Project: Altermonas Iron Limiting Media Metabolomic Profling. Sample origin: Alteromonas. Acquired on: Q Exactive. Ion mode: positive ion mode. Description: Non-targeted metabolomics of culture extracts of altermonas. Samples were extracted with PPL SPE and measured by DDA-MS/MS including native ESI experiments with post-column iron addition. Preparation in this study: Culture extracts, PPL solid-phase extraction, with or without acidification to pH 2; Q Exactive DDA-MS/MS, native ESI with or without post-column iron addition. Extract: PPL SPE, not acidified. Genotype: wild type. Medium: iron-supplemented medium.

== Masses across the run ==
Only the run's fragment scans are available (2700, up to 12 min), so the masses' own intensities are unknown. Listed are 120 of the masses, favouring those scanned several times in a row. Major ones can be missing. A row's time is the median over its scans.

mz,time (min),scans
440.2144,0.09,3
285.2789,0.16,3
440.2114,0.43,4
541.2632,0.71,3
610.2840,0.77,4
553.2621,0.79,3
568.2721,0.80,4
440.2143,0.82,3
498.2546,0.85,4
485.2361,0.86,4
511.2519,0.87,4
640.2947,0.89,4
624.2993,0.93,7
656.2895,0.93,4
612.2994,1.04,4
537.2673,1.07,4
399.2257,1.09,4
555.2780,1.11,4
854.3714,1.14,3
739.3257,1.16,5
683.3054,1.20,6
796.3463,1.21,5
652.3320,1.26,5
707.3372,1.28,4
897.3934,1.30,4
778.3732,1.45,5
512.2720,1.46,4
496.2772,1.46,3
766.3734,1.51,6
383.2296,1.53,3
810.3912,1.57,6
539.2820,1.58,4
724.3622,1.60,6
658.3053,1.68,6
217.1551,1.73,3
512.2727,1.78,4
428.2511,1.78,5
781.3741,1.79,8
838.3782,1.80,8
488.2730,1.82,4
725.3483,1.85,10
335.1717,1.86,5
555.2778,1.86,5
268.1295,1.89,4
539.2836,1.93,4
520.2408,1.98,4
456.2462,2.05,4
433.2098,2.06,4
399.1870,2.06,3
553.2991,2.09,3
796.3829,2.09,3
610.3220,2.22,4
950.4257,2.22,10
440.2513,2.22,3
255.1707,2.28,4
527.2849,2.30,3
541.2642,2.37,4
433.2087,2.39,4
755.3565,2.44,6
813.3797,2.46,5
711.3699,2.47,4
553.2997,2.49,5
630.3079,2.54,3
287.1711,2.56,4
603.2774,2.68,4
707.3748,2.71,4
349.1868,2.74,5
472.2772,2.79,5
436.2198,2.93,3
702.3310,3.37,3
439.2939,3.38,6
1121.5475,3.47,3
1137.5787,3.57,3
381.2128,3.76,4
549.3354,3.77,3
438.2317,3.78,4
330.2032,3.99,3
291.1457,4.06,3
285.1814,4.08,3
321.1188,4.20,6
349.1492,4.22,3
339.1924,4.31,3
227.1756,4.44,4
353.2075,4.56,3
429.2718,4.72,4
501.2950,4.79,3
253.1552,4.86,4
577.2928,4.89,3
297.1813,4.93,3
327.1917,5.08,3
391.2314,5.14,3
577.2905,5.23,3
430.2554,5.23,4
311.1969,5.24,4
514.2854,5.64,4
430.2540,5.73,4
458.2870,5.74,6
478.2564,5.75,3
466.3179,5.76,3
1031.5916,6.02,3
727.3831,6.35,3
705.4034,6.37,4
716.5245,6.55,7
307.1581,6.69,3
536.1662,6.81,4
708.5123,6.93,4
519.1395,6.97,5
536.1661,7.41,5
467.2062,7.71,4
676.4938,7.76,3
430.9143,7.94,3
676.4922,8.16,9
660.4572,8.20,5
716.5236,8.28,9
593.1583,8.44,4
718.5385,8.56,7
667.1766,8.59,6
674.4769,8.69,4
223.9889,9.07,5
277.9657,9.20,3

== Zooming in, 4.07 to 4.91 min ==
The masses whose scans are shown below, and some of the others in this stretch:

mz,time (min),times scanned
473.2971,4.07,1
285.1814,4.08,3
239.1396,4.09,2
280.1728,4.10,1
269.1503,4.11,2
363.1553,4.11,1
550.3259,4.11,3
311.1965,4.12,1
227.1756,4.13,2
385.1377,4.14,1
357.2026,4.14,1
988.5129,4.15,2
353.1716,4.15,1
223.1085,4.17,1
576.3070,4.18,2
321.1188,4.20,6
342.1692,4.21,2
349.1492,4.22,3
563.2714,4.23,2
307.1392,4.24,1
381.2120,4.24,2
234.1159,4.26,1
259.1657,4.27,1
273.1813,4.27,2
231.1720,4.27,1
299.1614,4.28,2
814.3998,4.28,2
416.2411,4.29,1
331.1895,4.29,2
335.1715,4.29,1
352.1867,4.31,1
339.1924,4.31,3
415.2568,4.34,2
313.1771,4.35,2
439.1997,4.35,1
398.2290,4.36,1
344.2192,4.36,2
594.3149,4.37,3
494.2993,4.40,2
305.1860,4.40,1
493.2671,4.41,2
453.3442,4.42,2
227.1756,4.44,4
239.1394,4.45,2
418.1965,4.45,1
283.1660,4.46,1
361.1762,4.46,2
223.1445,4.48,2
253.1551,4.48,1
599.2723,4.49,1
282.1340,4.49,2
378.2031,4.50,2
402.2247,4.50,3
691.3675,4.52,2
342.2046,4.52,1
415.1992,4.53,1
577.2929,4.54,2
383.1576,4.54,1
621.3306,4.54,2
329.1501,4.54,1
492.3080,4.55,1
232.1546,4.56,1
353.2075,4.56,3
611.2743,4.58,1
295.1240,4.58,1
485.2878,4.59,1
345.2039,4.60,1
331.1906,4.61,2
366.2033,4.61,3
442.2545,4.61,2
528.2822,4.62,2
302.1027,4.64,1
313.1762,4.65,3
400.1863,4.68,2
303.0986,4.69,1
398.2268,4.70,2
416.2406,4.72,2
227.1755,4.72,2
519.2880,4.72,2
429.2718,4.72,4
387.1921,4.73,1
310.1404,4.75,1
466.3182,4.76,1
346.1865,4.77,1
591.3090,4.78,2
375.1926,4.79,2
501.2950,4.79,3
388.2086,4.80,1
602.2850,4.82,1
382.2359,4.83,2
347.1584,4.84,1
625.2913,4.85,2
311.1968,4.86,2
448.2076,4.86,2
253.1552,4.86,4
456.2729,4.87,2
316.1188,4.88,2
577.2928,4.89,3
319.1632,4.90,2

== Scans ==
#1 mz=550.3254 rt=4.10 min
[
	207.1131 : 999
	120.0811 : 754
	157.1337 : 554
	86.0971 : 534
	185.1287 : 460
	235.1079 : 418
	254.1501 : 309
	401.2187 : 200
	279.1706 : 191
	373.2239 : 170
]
Small ions: 120.0811 C8H10N+, 86.0971 C5H12N+.

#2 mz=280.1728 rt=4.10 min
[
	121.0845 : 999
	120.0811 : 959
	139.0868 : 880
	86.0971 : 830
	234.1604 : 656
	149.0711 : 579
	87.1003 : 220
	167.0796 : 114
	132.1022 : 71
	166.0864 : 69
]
Small ions: 120.0811 C8H10N+, 86.0971 C5H12N+.

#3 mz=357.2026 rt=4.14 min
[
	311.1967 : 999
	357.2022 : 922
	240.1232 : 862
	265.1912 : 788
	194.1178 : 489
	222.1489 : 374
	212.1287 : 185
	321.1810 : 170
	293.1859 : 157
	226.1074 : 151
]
C17H29N2O6+; most likely C17H28N2O6 as [M+H]+. No structure assigned. Likely class: Carboxylic acids and derivatives.
Assigned peaks: 357.2022 C17H29N2O6+ precursor; 321.1810 C17H25N2O4+; 311.1967 C16H27N2O4+; 293.1859 C16H25N2O3+; 265.1912 C15H25N2O2+; 240.1232 C12H18NO4+; 226.1074 C11H16NO4+; 222.1489 C13H20NO2+; 212.1287 C11H18NO3+; 194.1178 C11H16NO2+

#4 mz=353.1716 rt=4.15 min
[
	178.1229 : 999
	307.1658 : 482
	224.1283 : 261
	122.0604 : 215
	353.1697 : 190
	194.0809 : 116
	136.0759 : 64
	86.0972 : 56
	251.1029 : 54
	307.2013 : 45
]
C17H25N2O6+; most likely C17H24N2O6 as [M+H]+. No structure assigned. Likely class: Carboxylic acids and derivatives.
Assigned peaks: 353.1697 C17H25N2O6+ precursor; 307.1658 C16H23N2O4+; 251.1029 C12H15N2O4+; 224.1283 C12H18NO3+; 194.0809 C10H12NO3+; 178.1229 C11H16NO+; 136.0759 C8H10NO+; 122.0604 C7H8NO+; 86.0972 C5H12N+

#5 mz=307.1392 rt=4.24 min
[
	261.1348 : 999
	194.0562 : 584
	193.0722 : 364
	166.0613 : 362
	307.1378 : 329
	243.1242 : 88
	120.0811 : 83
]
C14H19N4O4+; most likely C14H18N4O4 as [M+H]+. No structure assigned. Likely class: Carboxylic acids and derivatives.
Assigned peaks: 307.1378 C14H19N4O4+ precursor; 261.1348 C13H17N4O2+; 243.1242 C13H15N4O+; 194.0562 C8H8N3O3+; 193.0722 C8H9N4O2+; 166.0613 C7H8N3O2+; 120.0811 C8H10N+
Chance of each structure for C14H18N4O4 [M+H]+: CCC(C)C(NC(=O)c1cc(C)c2c(=O)[nH][nH]c2n1)C(=O)O (in silico): 0.14; not listed: 0.86

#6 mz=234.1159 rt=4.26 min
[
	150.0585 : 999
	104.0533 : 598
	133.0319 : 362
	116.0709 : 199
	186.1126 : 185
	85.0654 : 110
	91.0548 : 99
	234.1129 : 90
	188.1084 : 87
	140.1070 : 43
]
C10H20NO3S+; most likely C10H19NO3S as [M+H]+. No structure assigned. Likely class: Carboxylic acids and derivatives.
Assigned peaks: 186.1126 C9H16NO3+; 150.0585 C5H12NO2S+; 140.1070 C8H14NO+; 133.0319 C5H9O2S+; 116.0709 C5H10NO2+; 104.0533 C4H10NS+; 91.0548 C7H7+; 85.0654 C5H9O+

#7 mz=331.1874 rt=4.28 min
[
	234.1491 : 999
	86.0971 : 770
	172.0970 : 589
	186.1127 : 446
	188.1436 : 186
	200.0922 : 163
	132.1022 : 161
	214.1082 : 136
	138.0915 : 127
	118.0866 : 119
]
C15H27N2O6+; most likely C15H26N2O6 as [M+H]+. No structure assigned. Likely class: Carboxylic acids and derivatives.
Assigned peaks: 234.1491 C14H20NO2+; 214.1082 C10H16NO4+; 200.0922 C9H14NO4+; 188.1436 C13H18N+; 186.1127 C9H16NO3+; 172.0970 C8H14NO3+; 138.0915 C8H12NO+; 132.1022 C6H14NO2+; 118.0866 C5H12NO2+; 86.0971 C5H12N+
Chance of each structure for C15H26N2O6 [M+H]+: CCC(C)C(NC(=O)C(NC(=O)CCC(=O)O)C(C)C)C(=O)O (in silico): 0.06; CC(C)CC(NC(=O)C(NC(=O)CCC(=O)O)C(C)C)C(=O)O (in silico): 0.04; not listed: 0.90

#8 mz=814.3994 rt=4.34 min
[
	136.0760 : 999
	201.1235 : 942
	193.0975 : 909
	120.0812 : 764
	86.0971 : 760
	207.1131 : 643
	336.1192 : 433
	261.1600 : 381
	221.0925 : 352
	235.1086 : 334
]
C39H56N7O12+; most likely C39H55N7O12 as [M+H]+. No structure assigned. Likely class: Carboxylic acids and derivatives.
Assigned peaks: 261.1600 C15H21N2O2+; 235.1086 C12H15N2O3+; 221.0925 C11H13N2O3+; 207.1131 C11H15N2O2+; 201.1235 C9H17N2O3+; 193.0975 C10H13N2O2+; 136.0760 C8H10NO+; 120.0812 C8H10N+; 86.0971 C5H12N+

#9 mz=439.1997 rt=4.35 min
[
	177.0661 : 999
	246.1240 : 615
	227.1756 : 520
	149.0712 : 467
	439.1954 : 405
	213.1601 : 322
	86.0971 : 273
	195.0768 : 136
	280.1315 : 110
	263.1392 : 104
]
Small ions: 86.0971 C5H12N+. Ranked ion formulas (unconfirmed): C23H27N4O5+, score 0.11.

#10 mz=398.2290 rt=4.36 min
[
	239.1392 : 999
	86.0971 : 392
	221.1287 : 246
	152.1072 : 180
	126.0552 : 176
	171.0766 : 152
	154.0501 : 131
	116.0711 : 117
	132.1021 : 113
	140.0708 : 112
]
C19H32N3O6+; most likely C19H31N3O6 as [M+H]+. No structure assigned. Likely class: Carboxylic acids and derivatives.
Assigned peaks: 239.1392 C12H19N2O3+; 221.1287 C12H17N2O2+; 171.0766 C7H11N2O3+; 154.0501 C7H8NO3+; 152.1072 C9H14NO+; 140.0708 C7H10NO2+; 132.1021 C6H14NO2+; 126.0552 C6H8NO2+; 116.0711 C5H10NO2+; 86.0971 C5H12N+

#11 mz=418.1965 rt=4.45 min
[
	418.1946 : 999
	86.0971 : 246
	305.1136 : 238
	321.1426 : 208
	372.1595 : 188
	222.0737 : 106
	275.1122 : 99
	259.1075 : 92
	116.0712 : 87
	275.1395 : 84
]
Ion formula probably C19H29N3NaO6+. Another ion of the same compound would help confirm this.
Assigned peaks: 418.1946 C19H29N3NaO6+ precursor; 321.1426 C14H22N2NaO5+; 275.1395 C15H19N2O3+; 259.1075 C14H15N2O3+; 222.0737 C9H13NNaO4+; 116.0712 C5H10NO2+; 86.0971 C5H12N+

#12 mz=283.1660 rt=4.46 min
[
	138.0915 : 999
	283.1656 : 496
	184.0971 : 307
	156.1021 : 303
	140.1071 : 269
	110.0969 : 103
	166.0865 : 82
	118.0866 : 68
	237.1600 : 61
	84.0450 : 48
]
Ion formula probably C14H23N2O4+. Another ion of the same compound would help confirm this.
Assigned peaks: 283.1656 C14H23N2O4+ precursor; 237.1600 C13H21N2O2+; 184.0971 C9H14NO3+; 166.0865 C9H12NO2+; 156.1021 C8H14NO2+; 140.1071 C8H14NO+; 138.0915 C8H12NO+; 118.0866 C5H12NO2+; 110.0969 C7H12N+; 84.0450 C4H6NO+

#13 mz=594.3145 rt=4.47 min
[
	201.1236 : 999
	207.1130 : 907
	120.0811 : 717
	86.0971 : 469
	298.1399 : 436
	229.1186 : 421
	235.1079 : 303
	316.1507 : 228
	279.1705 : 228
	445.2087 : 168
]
C28H44N5O9+; most likely C28H43N5O9 as [M+H]+. No structure assigned. Likely class: Polypeptides.
Assigned peaks: 445.2087 C22H29N4O6+; 316.1507 C13H22N3O6+; 298.1399 C13H20N3O5+; 279.1705 C15H23N2O3+; 235.1079 C12H15N2O3+; 229.1186 C10H17N2O4+; 207.1130 C11H15N2O2+; 201.1236 C9H17N2O3+; 120.0811 C8H10N+; 86.0971 C5H12N+

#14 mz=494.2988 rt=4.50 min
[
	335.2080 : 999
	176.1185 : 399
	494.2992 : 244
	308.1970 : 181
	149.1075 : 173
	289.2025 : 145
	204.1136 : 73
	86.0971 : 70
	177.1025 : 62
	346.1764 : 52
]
Small ions: 149.1075 C9H13N2+, 86.0971 C5H12N+. Ranked ion formulas (unconfirmed): C24H40N5O6+, score 0.32.

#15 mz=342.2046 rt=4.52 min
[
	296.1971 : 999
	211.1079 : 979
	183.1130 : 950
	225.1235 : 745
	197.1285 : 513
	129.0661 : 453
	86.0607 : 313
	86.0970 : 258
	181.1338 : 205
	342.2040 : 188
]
Ion formula probably C16H28N3O5+.
Assigned peaks: 342.2040 C16H28N3O5+ precursor; 296.1971 C15H26N3O3+; 225.1235 C11H17N2O3+; 211.1079 C10H15N2O3+; 197.1285 C10H17N2O2+; 183.1130 C9H15N2O2+; 181.1338 C10H17N2O+; 129.0661 C5H9N2O2+; 86.0970 C5H12N+; 86.0607 C4H8NO+

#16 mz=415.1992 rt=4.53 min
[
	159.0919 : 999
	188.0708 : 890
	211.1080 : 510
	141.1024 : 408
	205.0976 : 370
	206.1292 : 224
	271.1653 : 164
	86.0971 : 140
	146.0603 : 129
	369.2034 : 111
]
C21H27N4O5+; most likely C21H26N4O5 as [M+H]+. No structure assigned.
Assigned peaks: 271.1653 C13H23N2O4+; 211.1080 C10H15N2O3+; 206.1292 C11H16N3O+; 205.0976 C11H13N2O2+; 188.0708 C11H10NO2+; 159.0919 C10H11N2+; 146.0603 C9H8NO+; 141.1024 C7H13N2O+; 86.0971 C5H12N+
Chance of each structure for C21H26N4O5 [M+H]+: CC(C)CC1NC(=O)C(CC(=O)NC(Cc2c[nH]c3ccccc23)C(=O)O)NC1=O (in silico): 0.13; not listed: 0.87

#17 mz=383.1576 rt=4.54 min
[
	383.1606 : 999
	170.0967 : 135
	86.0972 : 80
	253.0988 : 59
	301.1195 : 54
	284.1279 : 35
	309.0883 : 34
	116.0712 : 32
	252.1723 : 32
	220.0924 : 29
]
Ion formula C19H24N2NaO5+; adduct and structure open. Another ion of the same compound would help confirm this.
Assigned peaks: 383.1606 C19H24N2NaO5+ precursor; 284.1279 C17H18NO3+; 252.1723 C16H23NNa+; 170.0967 C12H12N+; 116.0712 C5H10NO2+; 86.0972 C5H12N+

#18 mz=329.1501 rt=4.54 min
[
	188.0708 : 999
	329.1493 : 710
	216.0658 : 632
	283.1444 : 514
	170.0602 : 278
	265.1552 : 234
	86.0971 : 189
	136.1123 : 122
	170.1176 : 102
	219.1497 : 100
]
C18H21N2O4+; most likely C18H20N2O4 as [M+H]+. No structure assigned.
Assigned peaks: 329.1493 C18H21N2O4+ precursor; 283.1444 C17H19N2O2+; 216.0658 C12H10NO3+; 188.0708 C11H10NO2+; 170.1176 C9H16NO2+; 170.0602 C11H8NO+; 136.1123 C9H14N+; 86.0971 C5H12N+

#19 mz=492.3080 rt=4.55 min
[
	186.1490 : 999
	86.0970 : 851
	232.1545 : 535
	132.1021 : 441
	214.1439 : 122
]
Small ions: 132.1021 C6H14NO2+, 86.0970 C5H12N+. Ranked ion formulas (unconfirmed): C24H47NO7P+, score 0.42; C26H42N3O6+, score 0.19.

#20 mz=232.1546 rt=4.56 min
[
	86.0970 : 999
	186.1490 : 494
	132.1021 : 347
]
Ion formula C11H22NO4+; adduct and structure open. Likely class: Carboxylic acids and derivatives.
Assigned peaks: 186.1490 C10H20NO2+; 132.1021 C6H14NO2+; 86.0970 C5H12N+

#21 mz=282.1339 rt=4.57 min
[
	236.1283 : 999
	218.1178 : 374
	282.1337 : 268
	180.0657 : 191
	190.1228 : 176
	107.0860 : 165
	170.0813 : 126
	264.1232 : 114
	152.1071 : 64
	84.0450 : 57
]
C14H20NO5+; most likely C14H19NO5 as [M+H]+. No structure assigned. Likely class: Carboxylic acids and derivatives.
Assigned peaks: 282.1337 C14H20NO5+ precursor; 264.1232 C14H18NO4+; 236.1283 C13H18NO3+; 218.1178 C13H16NO2+; 190.1228 C12H16NO+; 180.0657 C9H10NO3+; 170.0813 C8H12NO3+; 152.1071 C9H14NO+; 107.0860 C8H11+; 84.0450 C4H6NO+

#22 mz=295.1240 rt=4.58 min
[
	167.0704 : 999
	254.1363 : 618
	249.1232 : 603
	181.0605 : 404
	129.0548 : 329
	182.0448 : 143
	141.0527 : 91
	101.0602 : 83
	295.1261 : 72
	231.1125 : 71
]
Not annotated.

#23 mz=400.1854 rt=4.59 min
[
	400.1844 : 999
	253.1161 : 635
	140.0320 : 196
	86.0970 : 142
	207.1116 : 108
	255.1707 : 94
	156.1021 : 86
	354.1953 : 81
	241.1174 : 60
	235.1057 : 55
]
C19H27N3NaO5+; most likely C19H27N3O5 as [M+Na]+. No structure assigned.
Assigned peaks: 400.1844 C19H27N3NaO5+ precursor; 255.1707 C13H23N2O3+; 253.1161 C10H18N2NaO4+; 235.1057 C10H16N2NaO3+; 207.1116 C9H16N2NaO2+; 156.1021 C8H14NO2+; 140.0320 C4H7NNaO3+; 86.0970 C5H12N+

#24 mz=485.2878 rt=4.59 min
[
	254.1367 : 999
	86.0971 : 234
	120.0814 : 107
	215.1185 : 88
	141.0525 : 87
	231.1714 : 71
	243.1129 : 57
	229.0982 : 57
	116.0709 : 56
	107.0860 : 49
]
Small ions: 120.0814 C8H10N+, 116.0709 C5H10NO2+, 86.0971 C5H12N+.

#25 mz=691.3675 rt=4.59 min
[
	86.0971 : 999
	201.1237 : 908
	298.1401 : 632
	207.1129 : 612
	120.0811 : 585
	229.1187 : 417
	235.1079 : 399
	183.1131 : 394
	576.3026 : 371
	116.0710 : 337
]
C33H51N6O10+; most likely C33H50N6O10 as [M+H]+. No structure assigned. Likely class: Polypeptides.
Assigned peaks: 576.3026 C28H42N5O8+; 298.1401 C13H20N3O5+; 235.1079 C12H15N2O3+; 229.1187 C10H17N2O4+; 207.1129 C11H15N2O2+; 201.1237 C9H17N2O3+; 183.1131 C9H15N2O2+; 120.0811 C8H10N+; 116.0710 C5H10NO2+; 86.0971 C5H12N+

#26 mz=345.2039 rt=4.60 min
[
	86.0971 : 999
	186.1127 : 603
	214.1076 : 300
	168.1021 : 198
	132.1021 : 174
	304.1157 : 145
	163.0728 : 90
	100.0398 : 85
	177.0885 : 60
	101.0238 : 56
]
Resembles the [M+H]+ spectrum of 2-(3-carboxypropanoylamino)-3-methylpentanoic acid (CCC(C)C(NC(=O)CCC(=O)O)C(=O)O, m/z 232.1179); the precursor differs by +C6H11NO. That gives C16H28N2O6 ([M+H]+). Probably a leucine or isoleucine residue added; the site is not known. Treat the relationship as a lead only.
Assigned peaks: 214.1076 C10H16NO4+; 186.1127 C9H16NO3+; 168.1021 C9H14NO2+; 132.1021 C6H14NO2+; 101.0238 C4H5O3+; 100.0398 C4H6NO2+; 86.0971 C5H12N+

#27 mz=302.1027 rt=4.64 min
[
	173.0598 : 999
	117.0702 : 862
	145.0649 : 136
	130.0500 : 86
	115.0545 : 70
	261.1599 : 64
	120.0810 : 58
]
Ion formula C16H16NO5+; adduct and structure open.
Assigned peaks: 173.0598 C11H9O2+; 145.0649 C10H9O+; 130.0500 C5H8NO3+; 120.0810 C8H10N+; 117.0702 C9H9+; 115.0545 C9H7+

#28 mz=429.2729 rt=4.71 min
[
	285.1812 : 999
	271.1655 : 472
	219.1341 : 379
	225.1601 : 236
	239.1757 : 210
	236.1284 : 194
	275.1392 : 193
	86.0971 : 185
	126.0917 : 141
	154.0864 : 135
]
Ion formula probably C20H37N4O6+. This scan alone may not settle the call.
Assigned peaks: 285.1812 C14H25N2O4+; 271.1655 C13H23N2O4+; 239.1757 C13H23N2O2+; 236.1284 C13H18NO3+; 225.1601 C12H21N2O2+; 219.1341 C9H19N2O4+; 154.0864 C8H12NO2+; 126.0917 C7H12NO+; 86.0971 C5H12N+

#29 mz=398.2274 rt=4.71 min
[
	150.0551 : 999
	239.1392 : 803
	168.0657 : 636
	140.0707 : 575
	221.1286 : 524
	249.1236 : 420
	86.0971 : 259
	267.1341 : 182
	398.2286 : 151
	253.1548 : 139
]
Ion formula probably C19H32N3O6+.
Assigned peaks: 398.2286 C19H32N3O6+ precursor; 267.1341 C13H19N2O4+; 253.1548 C13H21N2O3+; 249.1236 C13H17N2O3+; 239.1392 C12H19N2O3+; 221.1286 C12H17N2O2+; 168.0657 C8H10NO3+; 150.0551 C8H8NO2+; 140.0707 C7H10NO2+; 86.0971 C5H12N+

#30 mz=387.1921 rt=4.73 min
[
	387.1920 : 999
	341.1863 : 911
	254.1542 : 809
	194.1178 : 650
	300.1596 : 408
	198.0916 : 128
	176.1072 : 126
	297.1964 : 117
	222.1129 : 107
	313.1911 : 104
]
C21H27N2O5+; most likely C21H26N2O5 as [M+H]+. No structure assigned. Likely class: Carboxylic acids and derivatives.
Assigned peaks: 387.1920 C21H27N2O5+ precursor; 341.1863 C20H25N2O3+; 313.1911 C19H25N2O2+; 300.1596 C18H22NO3+; 297.1964 C19H25N2O+; 254.1542 C17H20NO+; 222.1129 C12H16NO3+; 198.0916 C13H12NO+; 194.1178 C11H16NO2+; 176.1072 C11H14NO+

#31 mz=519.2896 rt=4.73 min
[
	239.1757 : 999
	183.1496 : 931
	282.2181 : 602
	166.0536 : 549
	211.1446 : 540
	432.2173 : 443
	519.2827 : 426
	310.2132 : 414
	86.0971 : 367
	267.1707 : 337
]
Small ions: 86.0971 C5H12N+.

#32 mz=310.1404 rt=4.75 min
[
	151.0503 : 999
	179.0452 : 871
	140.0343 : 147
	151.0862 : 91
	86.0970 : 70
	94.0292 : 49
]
C14H20N3O5+; most likely C14H19N3O5 as [M+H]+. No structure assigned. Likely class: Carboxylic acids and derivatives.
Assigned peaks: 179.0452 C8H7N2O3+; 151.0862 C8H11N2O+; 151.0503 C7H7N2O2+; 140.0343 C6H6NO3+; 94.0292 C5H4NO+; 86.0970 C5H12N+
Chance of each structure for C14H19N3O5 [M+H]+: CC(C)CC(NC(=O)CNC(=O)c1ncccc1O)C(=O)O (in silico): 0.17; CC(C)CC(NC(=O)CNC(=O)c1cccc(=O)[nH]1)C(=O)O (in silico): 0.03; not listed: 0.80

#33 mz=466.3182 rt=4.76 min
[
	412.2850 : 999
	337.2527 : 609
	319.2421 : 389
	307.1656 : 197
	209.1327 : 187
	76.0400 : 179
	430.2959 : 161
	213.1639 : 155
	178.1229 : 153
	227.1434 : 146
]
Neutral formula C26H43NO6 ([M+H]+); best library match glycocholic acid, SMILES CC(CCC(=O)NCC(=O)O)C1CCC2C3C(O)CC4CC(O)CCC4(C)C3CC(O)C12C. Compound class: Steroids and steroid derivatives.
Assigned peaks: 430.2959 C26H40NO4+; 412.2850 C26H38NO3+; 337.2527 C24H33O+; 319.2421 C24H31+; 227.1434 C16H19O+; 213.1639 C16H21+; 209.1327 C16H17+; 76.0400 C2H6NO2+

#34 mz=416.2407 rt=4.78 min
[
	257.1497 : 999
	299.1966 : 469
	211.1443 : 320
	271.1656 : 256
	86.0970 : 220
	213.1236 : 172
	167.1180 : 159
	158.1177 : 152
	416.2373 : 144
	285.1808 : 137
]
C19H34N3O7+; most likely C19H33N3O7 as [M+H]+. No structure assigned. This scan alone may not settle the call.
Assigned peaks: 416.2373 C19H34N3O7+ precursor; 299.1966 C15H27N2O4+; 285.1808 C14H25N2O4+; 271.1656 C13H23N2O4+; 257.1497 C12H21N2O4+; 213.1236 C10H17N2O3+; 211.1443 C11H19N2O2+; 167.1180 C9H15N2O+; 158.1177 C8H16NO2+; 86.0970 C5H12N+

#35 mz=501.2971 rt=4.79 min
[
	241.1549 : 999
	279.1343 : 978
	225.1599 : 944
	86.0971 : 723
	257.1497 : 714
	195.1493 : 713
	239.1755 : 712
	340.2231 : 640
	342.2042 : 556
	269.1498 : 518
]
Small ions: 86.0971 C5H12N+. Ranked ion formulas (unconfirmed): C28H41N2O6+, score 0.44.

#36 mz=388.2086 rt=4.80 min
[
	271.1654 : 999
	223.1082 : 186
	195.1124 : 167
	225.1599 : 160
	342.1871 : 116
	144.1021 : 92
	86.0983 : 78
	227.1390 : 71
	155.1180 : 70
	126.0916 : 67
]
Ion formula probably C17H30N3O7+.
Assigned peaks: 271.1654 C13H23N2O4+; 227.1390 C11H19N2O3+; 225.1599 C12H21N2O2+; 223.1082 C11H15N2O3+; 195.1124 C10H15N2O2+; 155.1180 C8H15N2O+; 144.1021 C7H14NO2+; 126.0916 C7H12NO+

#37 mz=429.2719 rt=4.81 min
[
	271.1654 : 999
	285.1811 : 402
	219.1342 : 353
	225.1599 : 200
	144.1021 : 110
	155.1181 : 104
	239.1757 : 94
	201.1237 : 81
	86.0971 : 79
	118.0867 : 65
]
Ion formula probably C20H37N4O6+. This scan alone may not settle the call.
Assigned peaks: 285.1811 C14H25N2O4+; 271.1654 C13H23N2O4+; 239.1757 C13H23N2O2+; 225.1599 C12H21N2O2+; 219.1342 C9H19N2O4+; 201.1237 C9H17N2O3+; 155.1181 C8H15N2O+; 144.1021 C7H14NO2+; 118.0867 C5H12NO2+; 86.0971 C5H12N+

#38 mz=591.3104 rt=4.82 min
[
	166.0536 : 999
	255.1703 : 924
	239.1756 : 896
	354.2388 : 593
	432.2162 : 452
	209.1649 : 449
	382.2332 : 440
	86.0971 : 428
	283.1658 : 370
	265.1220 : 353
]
Small ions: 86.0971 C5H12N+. Ranked ion formulas (unconfirmed): C31H47N2O7S+, score 0.11.

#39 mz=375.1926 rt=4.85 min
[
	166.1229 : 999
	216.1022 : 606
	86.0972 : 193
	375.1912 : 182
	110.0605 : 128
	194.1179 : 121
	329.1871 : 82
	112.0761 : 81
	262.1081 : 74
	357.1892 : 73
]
C20H27N2O5+; most likely C20H26N2O5 as [M+H]+. No structure assigned.
Assigned peaks: 375.1912 C20H27N2O5+ precursor; 329.1871 C19H25N2O3+; 262.1081 C14H16NO4+; 216.1022 C13H14NO2+; 194.1179 C11H16NO2+; 166.1229 C10H16NO+; 112.0761 C6H10NO+; 110.0605 C6H8NO+; 86.0972 C5H12N+

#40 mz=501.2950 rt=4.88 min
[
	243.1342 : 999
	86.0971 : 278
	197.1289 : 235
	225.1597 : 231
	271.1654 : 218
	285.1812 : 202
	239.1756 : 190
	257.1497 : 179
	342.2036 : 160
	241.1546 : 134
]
Small ions: 86.0971 C5H12N+. Ranked ion formulas (unconfirmed): C28H41N2O6+, score 0.08.

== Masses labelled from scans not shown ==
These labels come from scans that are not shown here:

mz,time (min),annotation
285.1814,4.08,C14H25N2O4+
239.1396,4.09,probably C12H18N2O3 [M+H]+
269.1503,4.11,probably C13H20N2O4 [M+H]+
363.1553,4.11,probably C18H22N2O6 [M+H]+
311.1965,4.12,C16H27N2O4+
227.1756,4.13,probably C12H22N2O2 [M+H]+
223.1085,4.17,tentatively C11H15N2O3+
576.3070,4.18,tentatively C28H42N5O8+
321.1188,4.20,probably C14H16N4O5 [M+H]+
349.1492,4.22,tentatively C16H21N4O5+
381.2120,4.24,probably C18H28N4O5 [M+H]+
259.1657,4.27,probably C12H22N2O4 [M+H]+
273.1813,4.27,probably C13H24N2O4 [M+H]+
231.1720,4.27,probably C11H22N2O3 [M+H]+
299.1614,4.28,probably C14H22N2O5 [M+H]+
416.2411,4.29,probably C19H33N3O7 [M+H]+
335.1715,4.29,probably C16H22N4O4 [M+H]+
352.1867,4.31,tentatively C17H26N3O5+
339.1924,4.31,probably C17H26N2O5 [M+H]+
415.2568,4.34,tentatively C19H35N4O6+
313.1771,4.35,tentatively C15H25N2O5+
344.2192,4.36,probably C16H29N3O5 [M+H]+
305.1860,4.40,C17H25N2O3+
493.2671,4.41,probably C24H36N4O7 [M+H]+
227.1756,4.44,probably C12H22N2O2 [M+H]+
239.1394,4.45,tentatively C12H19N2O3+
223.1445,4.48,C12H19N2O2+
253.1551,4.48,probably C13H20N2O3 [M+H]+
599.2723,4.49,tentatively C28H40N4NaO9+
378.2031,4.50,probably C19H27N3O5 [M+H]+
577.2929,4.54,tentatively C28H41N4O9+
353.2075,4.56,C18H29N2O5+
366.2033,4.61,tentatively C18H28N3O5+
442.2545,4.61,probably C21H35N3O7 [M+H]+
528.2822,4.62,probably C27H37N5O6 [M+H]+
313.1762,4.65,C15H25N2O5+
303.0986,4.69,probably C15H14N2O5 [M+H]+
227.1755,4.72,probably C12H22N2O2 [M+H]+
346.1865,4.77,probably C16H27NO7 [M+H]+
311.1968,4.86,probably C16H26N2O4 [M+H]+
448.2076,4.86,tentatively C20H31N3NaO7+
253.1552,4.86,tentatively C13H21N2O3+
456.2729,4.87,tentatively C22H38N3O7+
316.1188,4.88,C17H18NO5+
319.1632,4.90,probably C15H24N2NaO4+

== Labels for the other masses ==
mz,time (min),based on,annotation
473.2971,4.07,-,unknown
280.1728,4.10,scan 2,unknown
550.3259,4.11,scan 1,unknown
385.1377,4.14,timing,probably [M+Na]+ of the molecule that gives 363.1553 (C18H22N2O6)
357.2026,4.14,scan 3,probably C17H28N2O6 [M+H]+
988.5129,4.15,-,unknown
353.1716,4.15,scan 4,probably C17H24N2O6 [M+H]+
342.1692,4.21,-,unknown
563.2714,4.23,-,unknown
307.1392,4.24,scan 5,probably C14H18N4O4 [M+H]+
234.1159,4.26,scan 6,probably C10H19NO3S [M+H]+
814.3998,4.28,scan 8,probably C39H55N7O12 [M+H]+
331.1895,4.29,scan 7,probably C15H26N2O6 [M+H]+
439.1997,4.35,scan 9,unknown
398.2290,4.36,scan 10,probably C19H31N3O6 [M+H]+
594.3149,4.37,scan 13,probably C28H43N5O9 [M+H]+
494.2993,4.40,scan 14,unknown
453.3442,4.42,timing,probably [2M+H]+ of the molecule that gives 227.1756 (C12H22N2O2)
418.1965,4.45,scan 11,tentatively C19H29N3NaO6+
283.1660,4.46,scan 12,tentatively C14H23N2O4+
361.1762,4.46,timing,probably [M+H-NH3]+ of the molecule that gives 378.2031 (C19H27N3O5)
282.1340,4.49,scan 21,probably C14H19NO5 [M+H]+
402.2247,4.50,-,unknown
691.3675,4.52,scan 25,probably C33H50N6O10 [M+H]+
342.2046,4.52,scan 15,tentatively C16H28N3O5+
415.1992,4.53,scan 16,probably C21H26N4O5 [M+H]+
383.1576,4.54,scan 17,probably C19H24N2NaO5+
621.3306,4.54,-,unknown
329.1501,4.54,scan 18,probably C18H20N2O4 [M+H]+
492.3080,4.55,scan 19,unknown
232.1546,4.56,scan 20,C11H22NO4+
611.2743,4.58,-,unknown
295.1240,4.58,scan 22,unknown
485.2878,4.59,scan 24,unknown
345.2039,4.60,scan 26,probably C16H28N2O6 [M+H]+
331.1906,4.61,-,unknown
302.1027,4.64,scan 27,C16H16NO5+
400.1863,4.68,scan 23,probably C19H27N3O5 [M+Na]+
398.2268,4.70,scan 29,tentatively C19H32N3O6+
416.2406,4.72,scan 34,probably C19H33N3O7 [M+H]+
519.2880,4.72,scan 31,unknown
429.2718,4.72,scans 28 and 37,tentatively C20H37N4O6+
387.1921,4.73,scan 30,probably C21H26N2O5 [M+H]+
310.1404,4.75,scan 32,probably C14H19N3O5 [M+H]+
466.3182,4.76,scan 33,"putatively glycocholic acid, C26H43NO6 [M+H]+"
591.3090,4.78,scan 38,unknown
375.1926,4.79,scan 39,probably C20H26N2O5 [M+H]+
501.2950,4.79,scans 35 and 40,unknown
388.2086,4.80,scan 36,tentatively C17H30N3O7+
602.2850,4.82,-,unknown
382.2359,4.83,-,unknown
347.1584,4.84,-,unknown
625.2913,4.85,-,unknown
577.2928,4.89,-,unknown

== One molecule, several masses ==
- At 4.11 min, 2 masses probably come from one molecule, C18H22N2O6: 363.1553 [M+H]+ and 385.1377 [M+Na]+.
- At 4.44 min, 2 masses probably come from one molecule, C12H22N2O2: 227.1756 [M+H]+ and 453.3442 [2M+H]+.
- At 4.50 min, 2 masses probably come from one molecule, C19H27N3O5: 378.2031 [M+H]+ and 361.1762 [M+H-NH3]+.